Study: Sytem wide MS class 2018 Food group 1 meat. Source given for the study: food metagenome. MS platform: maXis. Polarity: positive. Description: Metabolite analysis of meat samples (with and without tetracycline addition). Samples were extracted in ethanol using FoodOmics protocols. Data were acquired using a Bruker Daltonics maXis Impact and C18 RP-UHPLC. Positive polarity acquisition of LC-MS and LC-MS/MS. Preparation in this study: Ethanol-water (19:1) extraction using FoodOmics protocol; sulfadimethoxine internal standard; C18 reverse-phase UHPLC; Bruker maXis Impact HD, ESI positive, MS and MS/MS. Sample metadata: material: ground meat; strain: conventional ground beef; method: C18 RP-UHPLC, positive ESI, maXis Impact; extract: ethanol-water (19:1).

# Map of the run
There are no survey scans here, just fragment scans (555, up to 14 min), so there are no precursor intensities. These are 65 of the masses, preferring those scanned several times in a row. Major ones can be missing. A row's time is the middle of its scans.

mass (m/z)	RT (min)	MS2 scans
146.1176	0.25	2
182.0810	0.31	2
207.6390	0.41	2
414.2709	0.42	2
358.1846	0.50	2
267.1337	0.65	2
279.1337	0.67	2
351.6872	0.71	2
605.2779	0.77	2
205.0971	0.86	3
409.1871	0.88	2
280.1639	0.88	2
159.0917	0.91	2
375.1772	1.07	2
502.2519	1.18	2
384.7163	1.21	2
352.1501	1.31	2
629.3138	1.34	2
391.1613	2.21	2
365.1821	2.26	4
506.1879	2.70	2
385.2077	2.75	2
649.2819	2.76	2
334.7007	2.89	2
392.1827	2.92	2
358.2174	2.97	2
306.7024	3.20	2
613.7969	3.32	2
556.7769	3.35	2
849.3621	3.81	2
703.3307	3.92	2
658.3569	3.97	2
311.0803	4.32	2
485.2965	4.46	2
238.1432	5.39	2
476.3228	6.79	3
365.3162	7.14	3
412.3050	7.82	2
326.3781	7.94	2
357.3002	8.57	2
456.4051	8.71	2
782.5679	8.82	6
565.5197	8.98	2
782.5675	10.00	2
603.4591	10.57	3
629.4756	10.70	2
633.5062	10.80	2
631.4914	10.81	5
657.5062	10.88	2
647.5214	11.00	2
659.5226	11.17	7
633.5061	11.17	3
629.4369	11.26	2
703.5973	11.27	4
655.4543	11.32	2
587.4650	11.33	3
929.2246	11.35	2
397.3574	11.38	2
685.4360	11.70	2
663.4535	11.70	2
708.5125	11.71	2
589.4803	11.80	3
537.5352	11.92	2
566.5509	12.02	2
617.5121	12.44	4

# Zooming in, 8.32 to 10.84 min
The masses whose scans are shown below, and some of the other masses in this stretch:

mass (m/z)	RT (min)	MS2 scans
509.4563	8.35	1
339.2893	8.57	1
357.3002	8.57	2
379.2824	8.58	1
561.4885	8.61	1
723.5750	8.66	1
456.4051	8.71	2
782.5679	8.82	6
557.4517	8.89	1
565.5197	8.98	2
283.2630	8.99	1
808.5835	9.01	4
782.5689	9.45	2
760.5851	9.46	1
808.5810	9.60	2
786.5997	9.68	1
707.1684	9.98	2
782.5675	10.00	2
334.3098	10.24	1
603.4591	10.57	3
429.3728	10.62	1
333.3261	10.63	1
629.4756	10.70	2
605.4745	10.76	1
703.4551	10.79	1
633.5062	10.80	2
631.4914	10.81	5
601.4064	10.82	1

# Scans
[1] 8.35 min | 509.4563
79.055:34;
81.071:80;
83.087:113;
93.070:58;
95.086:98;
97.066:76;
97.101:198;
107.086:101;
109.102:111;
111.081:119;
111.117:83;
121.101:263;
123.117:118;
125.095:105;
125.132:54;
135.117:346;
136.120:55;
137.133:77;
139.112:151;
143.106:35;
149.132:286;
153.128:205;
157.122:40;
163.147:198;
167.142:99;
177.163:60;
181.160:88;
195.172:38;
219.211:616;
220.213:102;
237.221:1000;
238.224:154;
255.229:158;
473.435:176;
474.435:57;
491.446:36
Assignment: Ion formula C32H61O4+; adduct and structure open. Estimated probability 1.00. Class: Fatty Acyls.
Fragment ions:
  m/z 473.435 C32H57O2+ loss of 2 H2O
  m/z 237.221 C16H29O+
  m/z 219.211 C16H27+
  m/z 157.122 C9H17O2+
  m/z 153.128 C10H17O+
  m/z 139.112 C9H15O+
  m/z 137.133 C10H17+
  m/z 135.117 C10H15+
  m/z 125.132 C9H17+
  m/z 123.117 C9H15+
  m/z 121.101 C9H13+
  m/z 111.117 C8H15+
  m/z 111.081 C7H11O+
  m/z 109.102 C8H13+
  m/z 107.086 C8H11+
  m/z 97.101 C7H13+
  m/z 95.086 C7H11+
  m/z 93.070 C7H9+
  m/z 83.087 C6H11+

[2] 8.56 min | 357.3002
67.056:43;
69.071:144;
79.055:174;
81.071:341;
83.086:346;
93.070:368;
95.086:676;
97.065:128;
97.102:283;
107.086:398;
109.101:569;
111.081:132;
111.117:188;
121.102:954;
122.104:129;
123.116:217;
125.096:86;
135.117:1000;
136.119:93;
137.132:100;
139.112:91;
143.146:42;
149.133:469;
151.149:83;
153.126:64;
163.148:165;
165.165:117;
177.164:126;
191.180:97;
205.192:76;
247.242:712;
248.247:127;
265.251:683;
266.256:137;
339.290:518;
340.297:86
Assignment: [M+H]+ of MG 18:1, C21H40O4; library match, given at the level the spectrum supports. The chain is known only by its carbons and double bonds.
Fragment ions:
  m/z 339.290 C21H39O3+ loss of H2O
  m/z 247.242 C18H31+
  m/z 191.180 C14H23+
  m/z 177.164 C13H21+
  m/z 165.165 C12H21+ loss of C9H20O4
  m/z 163.148 C12H19+
  m/z 151.149 C11H19+
  m/z 149.133 C11H17+
  m/z 139.112 C9H15O+
  m/z 137.132 C10H17+
  m/z 135.117 C10H15+
  m/z 125.096 C8H13O+
  m/z 123.116 C9H15+
  m/z 121.102 C9H13+
  m/z 111.117 C8H15+
  m/z 111.081 C7H11O+
  m/z 109.101 C8H13+
  m/z 107.086 C8H11+
  m/z 97.102 C7H13+
  m/z 97.065 C6H9O+
  m/z 95.086 C7H11+
  m/z 93.070 C7H9+
  m/z 83.086 C6H11+

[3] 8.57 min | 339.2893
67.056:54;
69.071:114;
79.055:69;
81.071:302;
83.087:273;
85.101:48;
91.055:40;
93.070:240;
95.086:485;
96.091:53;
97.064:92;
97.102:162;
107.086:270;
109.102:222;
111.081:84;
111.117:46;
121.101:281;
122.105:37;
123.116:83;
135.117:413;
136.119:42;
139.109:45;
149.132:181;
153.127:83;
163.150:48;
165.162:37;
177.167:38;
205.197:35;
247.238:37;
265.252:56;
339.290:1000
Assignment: Appears at about the same time as scan 2, and together they fit one molecule, C21H40O4, as [M+H]+ there and [M+H-H2O]+ here. That would make the ion C21H39O3+.
Fragment ions:
  m/z 339.290 C21H39O3+ (precursor)
  m/z 265.252 C18H33O+ loss of C3H6O2
  m/z 153.127 C10H17O+ loss of C11H22O2
  m/z 149.132 C11H17+ loss of C10H22O3
  m/z 135.117 C10H15+
  m/z 121.101 C9H13+
  m/z 111.117 C8H15+
  m/z 111.081 C7H11O+
  m/z 109.102 C8H13+
  m/z 107.086 C8H11+
  m/z 97.102 C7H13+
  m/z 97.064 C6H9O+
  m/z 95.086 C7H11+
  m/z 93.070 C7H9+
  m/z 91.055 C7H7+
  m/z 85.101 C6H13+
  m/z 79.055 C6H7+

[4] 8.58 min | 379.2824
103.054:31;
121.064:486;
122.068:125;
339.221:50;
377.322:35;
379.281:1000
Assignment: Comes out with scan 2, and together they fit one molecule, C21H40O4, as [M+H]+ there and [M+Na]+ here. [M+Na]+ of MG 18:1, C21H40O4. Another ion of the same compound would help confirm this. Estimated probability 0.91.
Fragment ions:
  m/z 379.281 C21H40NaO4+ (precursor)
  m/z 121.064 C8H9O+
  m/z 103.054 C8H7+

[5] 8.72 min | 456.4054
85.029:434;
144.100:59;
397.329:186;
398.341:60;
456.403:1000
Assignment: Ion formula C27H54NO4+; adduct and structure open. Estimated probability 1.00. Class: Fatty Acyls.
Fragment ions:
  m/z 456.403 C27H54NO4+ (precursor)
  m/z 85.029 C4H5O2+

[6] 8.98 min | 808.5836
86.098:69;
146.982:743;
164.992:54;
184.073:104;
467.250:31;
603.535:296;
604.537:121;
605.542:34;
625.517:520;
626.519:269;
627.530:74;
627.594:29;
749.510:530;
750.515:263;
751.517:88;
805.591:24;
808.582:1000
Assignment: C44H84NNaO8P+; most likely C44H84NO8P as [M+Na]+. No structure assigned. Estimated probability 0.71. Class: Glycerophospholipids.
Fragment ions:
  m/z 808.582 C44H84NNaO8P+ (precursor)
  m/z 749.510 C41H75NaO8P+ loss of C3H9N
  m/z 164.992 C2H7NaO5P+
  m/z 146.982 C2H5NaO4P+

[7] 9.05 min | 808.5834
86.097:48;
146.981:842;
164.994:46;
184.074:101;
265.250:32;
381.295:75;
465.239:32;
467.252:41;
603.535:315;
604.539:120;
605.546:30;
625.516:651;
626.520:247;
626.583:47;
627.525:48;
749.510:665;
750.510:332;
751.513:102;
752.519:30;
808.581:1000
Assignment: C44H84NNaO8P+; most likely C44H84NO8P as [M+Na]+. No structure assigned. Estimated probability 0.70.
Fragment ions:
  m/z 808.581 C44H84NNaO8P+ (precursor)
  m/z 749.510 C41H75NaO8P+ loss of C3H9N
  m/z 164.994 C2H7NaO5P+
  m/z 146.981 C2H5NaO4P+
  m/z 86.097 C5H12N+

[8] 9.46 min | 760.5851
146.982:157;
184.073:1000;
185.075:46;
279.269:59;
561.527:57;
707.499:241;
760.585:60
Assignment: C42H83NO8P+; most likely C42H82NO8P as [M+H]+. No structure assigned. Estimated probability 1.00.
Fragment ions:
  m/z 760.585 C42H83NO8P+ (precursor)
  m/z 279.269 C19H35O+
  m/z 184.073 C5H15NO4P+

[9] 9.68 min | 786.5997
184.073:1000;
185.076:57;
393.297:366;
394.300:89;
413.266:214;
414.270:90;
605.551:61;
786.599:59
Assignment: Ion formula C44H85NO8P+; adduct and structure open. Estimated probability 1.00.
Fragment ions:
  m/z 786.599 C44H85NO8P+ (precursor)
  m/z 605.551 C39H73O4+ loss of C5H12NO4P
  m/z 413.266 C19H42O7P+
  m/z 184.073 C5H15NO4P+

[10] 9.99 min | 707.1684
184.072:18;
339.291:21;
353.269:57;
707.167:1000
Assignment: Reads as siloxane background ion. This scan alone may not settle the call. Estimated probability 0.93.

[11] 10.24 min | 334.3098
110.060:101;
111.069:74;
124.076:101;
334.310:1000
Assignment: Ion formula C22H40NO+; adduct and structure open. Estimated probability 0.96.
Fragment ions:
  m/z 334.310 C22H40NO+ (precursor)
  m/z 124.076 C7H10NO+
  m/z 110.060 C6H8NO+

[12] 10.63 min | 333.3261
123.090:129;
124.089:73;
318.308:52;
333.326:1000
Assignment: Ion formula C22H41N2+; adduct and structure open. This scan alone may not settle the call.

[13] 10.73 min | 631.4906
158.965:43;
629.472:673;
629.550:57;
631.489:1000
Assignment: Ion formula C37H68NaO6+; adduct and structure open. This scan alone may not settle the call.

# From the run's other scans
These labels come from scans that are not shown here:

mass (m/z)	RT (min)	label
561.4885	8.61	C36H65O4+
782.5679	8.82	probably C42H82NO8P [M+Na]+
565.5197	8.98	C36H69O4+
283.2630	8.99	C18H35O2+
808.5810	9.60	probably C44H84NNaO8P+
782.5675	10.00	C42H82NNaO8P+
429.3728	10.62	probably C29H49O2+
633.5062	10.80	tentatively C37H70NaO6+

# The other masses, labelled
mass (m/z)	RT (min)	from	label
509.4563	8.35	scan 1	C32H61O4+
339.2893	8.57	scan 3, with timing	probably [M+H-H2O]+ of the molecule that gives 357.3002 (putatively MG 18:1)
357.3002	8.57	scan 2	putatively MG 18:1, C21H40O4 [M+H]+
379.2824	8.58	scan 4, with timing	probably [M+Na]+ of the molecule that gives 357.3002 (putatively MG 18:1)
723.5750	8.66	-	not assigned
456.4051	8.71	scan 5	C27H54NO4+
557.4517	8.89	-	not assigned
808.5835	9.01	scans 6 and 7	probably C44H84NO8P [M+Na]+
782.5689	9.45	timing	probably [M+Na]+ of the molecule that gives 760.5851 (C42H82NO8P)
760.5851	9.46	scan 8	probably C42H82NO8P [M+H]+
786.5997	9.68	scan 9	C44H85NO8P+
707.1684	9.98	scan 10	probably a siloxane background ion
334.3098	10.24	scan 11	C22H40NO+
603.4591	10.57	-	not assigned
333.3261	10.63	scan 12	probably C22H41N2+
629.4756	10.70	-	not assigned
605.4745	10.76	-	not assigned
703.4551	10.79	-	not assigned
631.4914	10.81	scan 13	probably C37H68NaO6+
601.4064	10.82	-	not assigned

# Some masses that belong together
- At 8.57 min, 3 masses probably come from one molecule, putatively MG 18:1 (C21H40O4): 357.3002 [M+H]+, 379.2824 [M+Na]+ and 339.2893 [M+H-H2O]+.
- At 9.46 min, 2 masses probably come from one molecule, C42H82NO8P: 760.5851 [M+H]+ and 782.5689 [M+Na]+.